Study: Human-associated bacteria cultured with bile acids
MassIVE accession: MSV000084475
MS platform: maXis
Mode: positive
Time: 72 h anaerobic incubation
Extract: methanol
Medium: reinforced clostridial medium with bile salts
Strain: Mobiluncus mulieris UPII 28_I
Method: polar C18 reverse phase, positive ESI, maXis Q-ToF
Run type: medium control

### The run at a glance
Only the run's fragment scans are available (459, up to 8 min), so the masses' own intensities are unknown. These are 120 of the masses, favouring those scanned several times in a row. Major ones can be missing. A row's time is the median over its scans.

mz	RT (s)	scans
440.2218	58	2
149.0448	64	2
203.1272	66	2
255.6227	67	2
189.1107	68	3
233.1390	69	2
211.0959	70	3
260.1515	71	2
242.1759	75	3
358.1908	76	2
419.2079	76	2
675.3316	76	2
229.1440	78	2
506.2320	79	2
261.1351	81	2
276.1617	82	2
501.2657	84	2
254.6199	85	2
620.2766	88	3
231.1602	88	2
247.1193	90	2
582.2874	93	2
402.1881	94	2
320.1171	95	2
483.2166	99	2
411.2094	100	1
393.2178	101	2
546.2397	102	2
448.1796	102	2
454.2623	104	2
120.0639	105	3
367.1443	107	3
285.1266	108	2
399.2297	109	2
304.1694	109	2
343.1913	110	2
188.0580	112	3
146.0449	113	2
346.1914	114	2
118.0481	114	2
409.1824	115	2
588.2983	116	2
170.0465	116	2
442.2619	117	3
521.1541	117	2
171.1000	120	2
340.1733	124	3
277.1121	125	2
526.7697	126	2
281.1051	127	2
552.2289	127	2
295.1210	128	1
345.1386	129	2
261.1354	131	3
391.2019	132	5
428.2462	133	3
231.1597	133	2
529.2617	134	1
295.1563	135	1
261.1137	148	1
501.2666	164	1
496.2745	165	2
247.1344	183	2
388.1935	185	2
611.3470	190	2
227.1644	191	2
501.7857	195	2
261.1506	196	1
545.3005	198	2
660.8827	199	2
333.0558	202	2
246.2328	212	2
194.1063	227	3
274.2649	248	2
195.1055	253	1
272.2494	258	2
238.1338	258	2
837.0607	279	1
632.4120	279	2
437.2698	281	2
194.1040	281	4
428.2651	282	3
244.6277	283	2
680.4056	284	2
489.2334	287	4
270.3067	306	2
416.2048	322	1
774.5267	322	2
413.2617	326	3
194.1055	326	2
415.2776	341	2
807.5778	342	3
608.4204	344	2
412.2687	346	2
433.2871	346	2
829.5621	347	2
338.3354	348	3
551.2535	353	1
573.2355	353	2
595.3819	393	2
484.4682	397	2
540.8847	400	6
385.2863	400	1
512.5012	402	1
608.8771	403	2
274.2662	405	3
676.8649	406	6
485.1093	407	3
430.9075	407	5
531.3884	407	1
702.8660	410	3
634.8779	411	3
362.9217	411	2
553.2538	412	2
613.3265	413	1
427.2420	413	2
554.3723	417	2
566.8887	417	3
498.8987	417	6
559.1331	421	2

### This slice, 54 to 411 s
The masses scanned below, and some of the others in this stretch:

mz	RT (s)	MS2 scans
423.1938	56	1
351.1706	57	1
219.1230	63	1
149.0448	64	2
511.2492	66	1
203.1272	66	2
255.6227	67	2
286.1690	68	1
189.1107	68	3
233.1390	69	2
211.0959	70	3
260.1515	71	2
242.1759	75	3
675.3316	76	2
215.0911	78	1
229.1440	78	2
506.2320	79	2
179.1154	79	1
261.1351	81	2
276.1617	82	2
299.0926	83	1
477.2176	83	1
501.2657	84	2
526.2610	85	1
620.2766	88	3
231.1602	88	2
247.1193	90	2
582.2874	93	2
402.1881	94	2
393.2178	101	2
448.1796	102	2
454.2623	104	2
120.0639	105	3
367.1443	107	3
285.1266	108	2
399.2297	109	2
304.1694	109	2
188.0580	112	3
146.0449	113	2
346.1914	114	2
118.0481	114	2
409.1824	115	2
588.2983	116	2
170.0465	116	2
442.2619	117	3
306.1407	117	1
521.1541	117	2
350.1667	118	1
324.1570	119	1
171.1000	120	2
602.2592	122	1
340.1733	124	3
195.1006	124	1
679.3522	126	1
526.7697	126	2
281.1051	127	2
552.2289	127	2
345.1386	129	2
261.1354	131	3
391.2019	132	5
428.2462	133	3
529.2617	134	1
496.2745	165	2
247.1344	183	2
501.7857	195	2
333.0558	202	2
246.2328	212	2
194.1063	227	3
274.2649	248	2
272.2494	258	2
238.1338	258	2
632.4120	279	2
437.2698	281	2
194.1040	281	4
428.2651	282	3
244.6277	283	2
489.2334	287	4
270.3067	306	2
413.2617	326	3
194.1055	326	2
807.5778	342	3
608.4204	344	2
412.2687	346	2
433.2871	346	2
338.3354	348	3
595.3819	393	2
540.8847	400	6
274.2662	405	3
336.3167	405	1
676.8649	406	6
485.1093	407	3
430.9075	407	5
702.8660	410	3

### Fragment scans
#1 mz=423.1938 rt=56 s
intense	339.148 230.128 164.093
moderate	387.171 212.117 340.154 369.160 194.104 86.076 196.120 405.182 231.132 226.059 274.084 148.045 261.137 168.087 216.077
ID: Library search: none. Formula: undetermined. Precursor loses H2O to 405.182, 2 H2O to 387.171.

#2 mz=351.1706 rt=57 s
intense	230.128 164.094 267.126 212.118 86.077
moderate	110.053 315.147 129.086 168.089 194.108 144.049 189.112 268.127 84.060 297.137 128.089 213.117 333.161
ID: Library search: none. Formula: undetermined. Precursor loses H2O to 333.161.

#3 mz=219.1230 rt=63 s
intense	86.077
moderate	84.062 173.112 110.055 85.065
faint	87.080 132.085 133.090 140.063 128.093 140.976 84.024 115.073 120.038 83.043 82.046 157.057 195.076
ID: Ion formula probably C10H19O5+. The call may need more than this one scan. Some main peaks are unassigned, so the spectrum may be mixed.

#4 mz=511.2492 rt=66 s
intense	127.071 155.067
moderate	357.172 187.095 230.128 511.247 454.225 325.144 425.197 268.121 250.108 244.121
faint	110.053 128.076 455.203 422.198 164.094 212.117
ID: Likely formula C22H34N6O8 ([M+H]+, ion C22H35N6O8+). A better scan would help confirm this. Estimated probability 0.78.
Fragment ions:
- m/z 212.117 C13H14N3+
- m/z 230.128 C13H16N3O+
- m/z 244.121 C14H16N2O2+•
- m/z 268.121 C16H16N2O2+•
- m/z 357.172 C10H25N6O8+
- m/z 511.247 C22H35N6O8+ (precursor)
Structure candidates for C22H34N6O8 [M+H]+, most likely first:
- CC(NC(=O)C1CCCN1C(=O)CNC(=O)C1CC(O)CN1C(=O)C1CCCN1C(=O)CN)C(=O)O: 25%
- none of these: 75%

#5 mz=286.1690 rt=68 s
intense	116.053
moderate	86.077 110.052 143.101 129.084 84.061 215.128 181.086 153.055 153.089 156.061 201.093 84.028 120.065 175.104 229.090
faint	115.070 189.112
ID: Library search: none. Formula: undetermined.

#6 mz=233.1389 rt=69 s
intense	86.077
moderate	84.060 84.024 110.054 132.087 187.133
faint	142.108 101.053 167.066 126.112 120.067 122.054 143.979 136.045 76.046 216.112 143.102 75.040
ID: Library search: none. Formula: undetermined. Precursor loses CH2O2 to 187.133.

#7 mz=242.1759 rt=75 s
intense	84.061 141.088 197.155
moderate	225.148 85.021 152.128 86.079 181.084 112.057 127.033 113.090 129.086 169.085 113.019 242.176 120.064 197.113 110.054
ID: Ion formula probably C13H24NO3+. Some main peaks are unassigned, so the spectrum may be mixed.

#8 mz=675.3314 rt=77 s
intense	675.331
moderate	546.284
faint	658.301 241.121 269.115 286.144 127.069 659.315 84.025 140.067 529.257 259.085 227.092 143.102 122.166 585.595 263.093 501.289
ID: Likely formula C27H46N8O12 ([M+H]+, ion C27H47N8O12+). A better scan would help confirm this. Estimated probability 0.79.
Fragment ions:
- m/z 269.115 C13H13N6O+
- m/z 286.144 C17H20NO3+
- m/z 529.257 C17H37N8O11+
- m/z 658.301 C27H44N7O12+ (loss of NH3)
- m/z 659.315 C27H45N7O12+•
- m/z 675.331 C27H47N8O12+ (precursor)
Structure candidates for C27H46N8O12 [M+H]+, most likely first:
- CC(C)CC(NC(=O)C(CCC(=O)O)NC(=O)C(N)CCCN=C(N)N)C(=O)NC(CCC(=O)O)C(=O)NC(CCC(=O)O)C(=O)O: 12%
- CCC(C)C(NC(=O)C(CCC(=O)O)NC(=O)C(N)CCCNC(=N)N)C(=O)NC(CCC(=O)O)C(=O)NC(CCC(=O)O)C(=O)O (in silico): 3%
- none of these: 85%

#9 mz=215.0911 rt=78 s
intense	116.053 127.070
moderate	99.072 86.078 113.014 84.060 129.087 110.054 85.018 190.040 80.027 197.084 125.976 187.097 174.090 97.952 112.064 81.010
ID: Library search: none. Formula: undetermined. Precursor loses CO to 187.097.

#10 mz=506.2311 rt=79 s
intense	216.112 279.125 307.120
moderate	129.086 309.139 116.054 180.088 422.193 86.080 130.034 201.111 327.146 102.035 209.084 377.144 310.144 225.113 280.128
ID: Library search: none. Formula: undetermined. By mass alone: 102.035 C7H4N+.

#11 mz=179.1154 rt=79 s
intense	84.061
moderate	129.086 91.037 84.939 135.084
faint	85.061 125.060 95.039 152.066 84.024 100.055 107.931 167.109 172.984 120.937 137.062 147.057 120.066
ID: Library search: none. Formula: undetermined. By mass alone: 120.066 C4H10NO3+.

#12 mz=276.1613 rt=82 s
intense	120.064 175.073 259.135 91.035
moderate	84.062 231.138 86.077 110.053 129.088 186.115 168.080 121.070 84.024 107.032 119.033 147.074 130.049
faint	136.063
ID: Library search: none. Formula: undetermined. Precursor loses NH3 to 259.135. By mass alone: 130.049 C5H8NO3+.

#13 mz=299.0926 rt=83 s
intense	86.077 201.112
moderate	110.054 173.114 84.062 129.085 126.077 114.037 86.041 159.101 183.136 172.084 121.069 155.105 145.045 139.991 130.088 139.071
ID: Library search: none. Formula: undetermined.

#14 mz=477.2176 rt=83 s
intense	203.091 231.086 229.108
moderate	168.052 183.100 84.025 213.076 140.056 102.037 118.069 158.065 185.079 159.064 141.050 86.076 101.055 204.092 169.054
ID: Likely formula C19H32N4O10 ([M+H]+, ion C19H33N4O10+). A better scan would help confirm this. Estimated probability 0.86.
Fragment ions:
- m/z 140.056 C3H10NO5+
- m/z 141.050 C2H9N2O5+
- m/z 159.064 C7H11O4+
- m/z 168.052 C7H8N2O3+•
- m/z 183.100 C8H13N3O2+•
- m/z 185.079 C7H11N3O3+•
- m/z 203.091 C9H15O5+
- m/z 231.086 C10H15O6+

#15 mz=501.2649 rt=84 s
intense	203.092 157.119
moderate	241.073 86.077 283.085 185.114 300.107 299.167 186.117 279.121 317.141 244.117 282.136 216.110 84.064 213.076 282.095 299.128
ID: Likely formula C21H36N6O8 ([M+H]+, ion C21H37N6O8+). A better scan would help confirm this. Estimated probability 0.82.
Fragment ions:
- m/z 185.114 C6H13N6O+
- m/z 216.110 C7H14N5O3+
- m/z 244.117 C11H18NO5+
- m/z 279.121 C11H15N6O3+
- m/z 282.095 C8H16N3O8+
- m/z 299.167 C8H23N6O6+
- m/z 317.141 C7H21N6O8+

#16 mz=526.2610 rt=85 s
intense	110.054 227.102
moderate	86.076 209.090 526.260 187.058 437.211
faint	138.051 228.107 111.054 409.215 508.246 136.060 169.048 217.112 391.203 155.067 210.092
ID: Ion formula C22H36N7O8+; adduct and structure open. A better scan would help confirm this. Some main peaks are unassigned, so the spectrum may be mixed.

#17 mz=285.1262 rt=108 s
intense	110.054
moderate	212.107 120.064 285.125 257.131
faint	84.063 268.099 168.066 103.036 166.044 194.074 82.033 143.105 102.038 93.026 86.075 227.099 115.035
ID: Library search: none. Formula: undetermined. Precursor loses CO to 257.131. By mass alone: 168.066 C8H10NO3+.

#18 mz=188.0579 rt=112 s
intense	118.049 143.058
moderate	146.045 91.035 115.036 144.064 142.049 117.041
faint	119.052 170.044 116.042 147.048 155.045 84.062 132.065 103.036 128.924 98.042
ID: Ion formula probably C8H6N5O+. May be an in-source fragment. Some main peaks are unassigned, so the spectrum may be mixed.

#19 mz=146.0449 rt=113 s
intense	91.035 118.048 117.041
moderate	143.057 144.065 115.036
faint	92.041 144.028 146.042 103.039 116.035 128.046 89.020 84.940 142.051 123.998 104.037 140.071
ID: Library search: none. Formula: undetermined. By mass alone: 116.035 C4H6NO3+, 103.039 C4H7O3+.

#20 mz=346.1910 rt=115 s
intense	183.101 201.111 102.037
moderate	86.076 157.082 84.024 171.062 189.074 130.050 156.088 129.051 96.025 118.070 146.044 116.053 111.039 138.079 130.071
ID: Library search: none. Formula: undetermined. By mass alone: 130.050 C5H8NO3+.

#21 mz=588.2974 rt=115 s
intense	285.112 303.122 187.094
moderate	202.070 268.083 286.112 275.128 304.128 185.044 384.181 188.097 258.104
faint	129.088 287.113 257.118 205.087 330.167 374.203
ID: Ion formula probably C24H42N7O10+. A better scan would help confirm this. Estimated probability 0.72.
Fragment ions:
- m/z 185.044 C8H9O5+
- m/z 202.070 C8H12NO5+
- m/z 257.118 C16H17O3+
- m/z 285.112 C17H17O4+
- m/z 303.122 C17H19O5+
- m/z 330.167 C14H24N3O6+

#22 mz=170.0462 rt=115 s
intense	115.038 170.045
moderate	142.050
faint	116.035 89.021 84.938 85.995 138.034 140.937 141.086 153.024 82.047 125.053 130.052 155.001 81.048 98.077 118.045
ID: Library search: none. Formula: undetermined. By mass alone: 142.050 C6H8NO3+, 116.035 C4H6NO3+.

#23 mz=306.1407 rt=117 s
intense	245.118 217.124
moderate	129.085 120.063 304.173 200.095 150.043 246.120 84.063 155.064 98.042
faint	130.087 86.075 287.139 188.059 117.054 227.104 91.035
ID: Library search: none. Formula: undetermined. By mass alone: 117.054 C5H9O3+.

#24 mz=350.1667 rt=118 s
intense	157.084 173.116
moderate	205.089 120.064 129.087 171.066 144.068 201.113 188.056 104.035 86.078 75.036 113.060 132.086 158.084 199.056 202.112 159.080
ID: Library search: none. Formula: undetermined. By mass alone: 104.035 C3H6NO3+.

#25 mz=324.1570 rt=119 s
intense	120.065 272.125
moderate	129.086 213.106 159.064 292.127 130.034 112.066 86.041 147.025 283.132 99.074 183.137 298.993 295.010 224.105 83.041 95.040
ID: Ion formula probably C18H23NNaO3+. A better scan would help confirm this. Some main peaks are unassigned, so the spectrum may be mixed.

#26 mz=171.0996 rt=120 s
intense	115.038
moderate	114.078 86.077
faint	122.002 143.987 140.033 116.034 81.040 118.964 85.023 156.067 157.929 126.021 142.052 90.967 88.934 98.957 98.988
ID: Ion formula probably C7H16NaO3+. A better scan would help confirm this.

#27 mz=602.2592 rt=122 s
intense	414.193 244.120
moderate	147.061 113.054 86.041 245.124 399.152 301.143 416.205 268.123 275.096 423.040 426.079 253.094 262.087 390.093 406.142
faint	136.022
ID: Ion formula probably C25H41N5O10P+. Another ion of the same compound would help confirm this. Estimated probability 0.51.
Fragment ions:
- m/z 268.123 C14H21O3P+•
- m/z 406.142 C20H25NO6P+

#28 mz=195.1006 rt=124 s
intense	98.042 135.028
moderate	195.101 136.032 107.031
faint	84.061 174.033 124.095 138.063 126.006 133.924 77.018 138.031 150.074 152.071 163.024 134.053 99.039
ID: Ion formula probably C11H15O3+. A better scan would help confirm this. Some main peaks are unassigned, so the spectrum may be mixed.

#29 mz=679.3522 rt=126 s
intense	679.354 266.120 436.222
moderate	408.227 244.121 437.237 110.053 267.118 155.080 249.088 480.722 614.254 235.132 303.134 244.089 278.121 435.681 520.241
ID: Ion formula probably C29H47N10O9+. A better scan would help confirm this. Estimated probability 0.76.
Fragment ions:
- m/z 155.080 C5H9N5O+•
- m/z 244.121 C14H16N2O2+•
- m/z 278.121 C7H16N7O5+
- m/z 520.241 C24H34N5O8+
- m/z 679.354 C29H47N10O9+ (precursor)
Structure candidates for C29H46N10O9 [M+H]+, most likely first:
- CC(C)CC(NC(=O)CNC(=O)C(CCC(N)=O)NC(=O)C(N)Cc1cnc[nH]1)C(=O)N1CCCC1C(=O)NC(CCC(N)=O)C(=O)O: 25%
- CC(NC(=O)C(NC(=O)C(Cc1cnc[nH]1)NC(=O)C(N)CCC(N)=O)C(C)C)C(=O)N1CCCC1C(=O)NC(CCC(N)=O)C(=O)O (in silico): 6%
- none of these: 69%

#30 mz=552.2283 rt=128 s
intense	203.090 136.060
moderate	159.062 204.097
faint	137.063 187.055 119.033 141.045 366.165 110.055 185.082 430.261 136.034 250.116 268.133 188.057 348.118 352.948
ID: Ion formula probably C23H38NO14+. A better scan would help confirm this. Estimated probability 0.77.
Fragment ions:
- m/z 119.033 C4H7O4+
- m/z 136.060 C4H10NO4+
- m/z 185.082 C9H13O4+
- m/z 203.090 C9H15O5+
- m/z 268.133 C17H18NO2+

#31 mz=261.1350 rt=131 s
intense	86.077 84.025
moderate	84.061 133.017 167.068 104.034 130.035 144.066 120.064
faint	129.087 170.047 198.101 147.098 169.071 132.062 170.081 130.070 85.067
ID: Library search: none. Formula: undetermined.

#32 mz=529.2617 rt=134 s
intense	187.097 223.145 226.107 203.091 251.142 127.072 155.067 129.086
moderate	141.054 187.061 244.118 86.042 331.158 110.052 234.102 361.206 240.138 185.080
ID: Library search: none. Formula: undetermined.

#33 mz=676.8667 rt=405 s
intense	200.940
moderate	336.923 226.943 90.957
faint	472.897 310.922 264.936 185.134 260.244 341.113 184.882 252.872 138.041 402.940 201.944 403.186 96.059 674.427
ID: Likely inorganic or metal-containing ion. Estimated probability 0.65.

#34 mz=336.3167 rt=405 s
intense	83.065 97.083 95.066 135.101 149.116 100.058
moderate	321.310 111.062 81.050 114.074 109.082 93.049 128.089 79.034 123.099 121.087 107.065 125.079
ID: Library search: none. Formula: undetermined. By mass alone: 135.101 C6H15O3+, 121.087 C5H13O3+.

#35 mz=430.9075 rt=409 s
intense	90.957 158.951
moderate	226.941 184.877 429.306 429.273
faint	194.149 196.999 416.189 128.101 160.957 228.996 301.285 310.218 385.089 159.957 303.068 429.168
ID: Likely inorganic or metal-containing ion. Estimated probability 0.80.

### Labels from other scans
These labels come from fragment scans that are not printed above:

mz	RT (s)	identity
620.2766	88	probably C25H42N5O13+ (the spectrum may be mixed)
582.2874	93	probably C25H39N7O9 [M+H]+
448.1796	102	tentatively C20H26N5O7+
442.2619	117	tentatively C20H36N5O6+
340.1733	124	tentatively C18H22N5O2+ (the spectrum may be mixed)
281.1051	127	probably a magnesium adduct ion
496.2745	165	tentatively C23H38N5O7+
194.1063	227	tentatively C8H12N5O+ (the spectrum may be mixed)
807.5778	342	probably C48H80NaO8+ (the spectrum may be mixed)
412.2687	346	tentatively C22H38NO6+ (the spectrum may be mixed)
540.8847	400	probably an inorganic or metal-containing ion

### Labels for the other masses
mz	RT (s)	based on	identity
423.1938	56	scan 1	unknown
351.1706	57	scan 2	unknown
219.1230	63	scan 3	tentatively C10H19O5+ (the spectrum may be mixed)
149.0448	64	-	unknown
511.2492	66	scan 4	probably C22H34N6O8 [M+H]+
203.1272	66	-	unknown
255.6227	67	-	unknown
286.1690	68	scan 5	unknown
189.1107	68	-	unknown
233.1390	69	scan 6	unknown
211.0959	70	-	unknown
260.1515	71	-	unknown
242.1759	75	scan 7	tentatively C13H24NO3+ (the spectrum may be mixed)
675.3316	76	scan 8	probably C27H46N8O12 [M+H]+
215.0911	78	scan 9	unknown
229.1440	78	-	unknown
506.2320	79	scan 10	unknown
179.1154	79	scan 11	unknown
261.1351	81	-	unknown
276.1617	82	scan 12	unknown
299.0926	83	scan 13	unknown
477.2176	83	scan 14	probably C19H32N4O10 [M+H]+
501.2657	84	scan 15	probably C21H36N6O8 [M+H]+
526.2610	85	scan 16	probably C22H36N7O8+ (the spectrum may be mixed)
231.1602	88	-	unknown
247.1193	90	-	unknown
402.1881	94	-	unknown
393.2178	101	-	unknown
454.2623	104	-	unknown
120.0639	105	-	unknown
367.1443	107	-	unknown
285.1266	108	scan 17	unknown
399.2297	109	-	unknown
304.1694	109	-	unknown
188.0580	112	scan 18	tentatively C8H6N5O+ (the spectrum may be mixed)
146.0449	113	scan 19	unknown
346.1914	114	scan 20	unknown
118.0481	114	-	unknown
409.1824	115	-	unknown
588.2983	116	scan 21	tentatively C24H42N7O10+
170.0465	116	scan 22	unknown
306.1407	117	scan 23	unknown
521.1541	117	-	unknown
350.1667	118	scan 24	unknown
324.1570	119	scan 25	tentatively C18H23NNaO3+ (the spectrum may be mixed)
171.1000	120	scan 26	tentatively C7H16NaO3+
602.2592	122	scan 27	tentatively C25H41N5O10P+
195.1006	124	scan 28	tentatively C11H15O3+ (the spectrum may be mixed)
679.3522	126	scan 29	tentatively C29H47N10O9+
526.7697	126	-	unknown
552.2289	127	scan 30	tentatively C23H38NO14+
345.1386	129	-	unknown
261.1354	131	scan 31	unknown
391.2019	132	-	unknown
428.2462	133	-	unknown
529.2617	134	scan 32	unknown
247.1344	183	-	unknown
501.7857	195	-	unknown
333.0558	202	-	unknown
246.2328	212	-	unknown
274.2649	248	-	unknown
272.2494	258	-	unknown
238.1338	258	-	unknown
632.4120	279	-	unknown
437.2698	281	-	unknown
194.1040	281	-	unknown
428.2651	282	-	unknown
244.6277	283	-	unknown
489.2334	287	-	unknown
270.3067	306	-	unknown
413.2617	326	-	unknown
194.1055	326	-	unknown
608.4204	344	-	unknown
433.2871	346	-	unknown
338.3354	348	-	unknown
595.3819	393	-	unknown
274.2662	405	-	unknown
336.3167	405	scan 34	unknown
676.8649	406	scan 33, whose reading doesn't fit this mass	unknown
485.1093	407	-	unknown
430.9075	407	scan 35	probably an inorganic or metal-containing ion
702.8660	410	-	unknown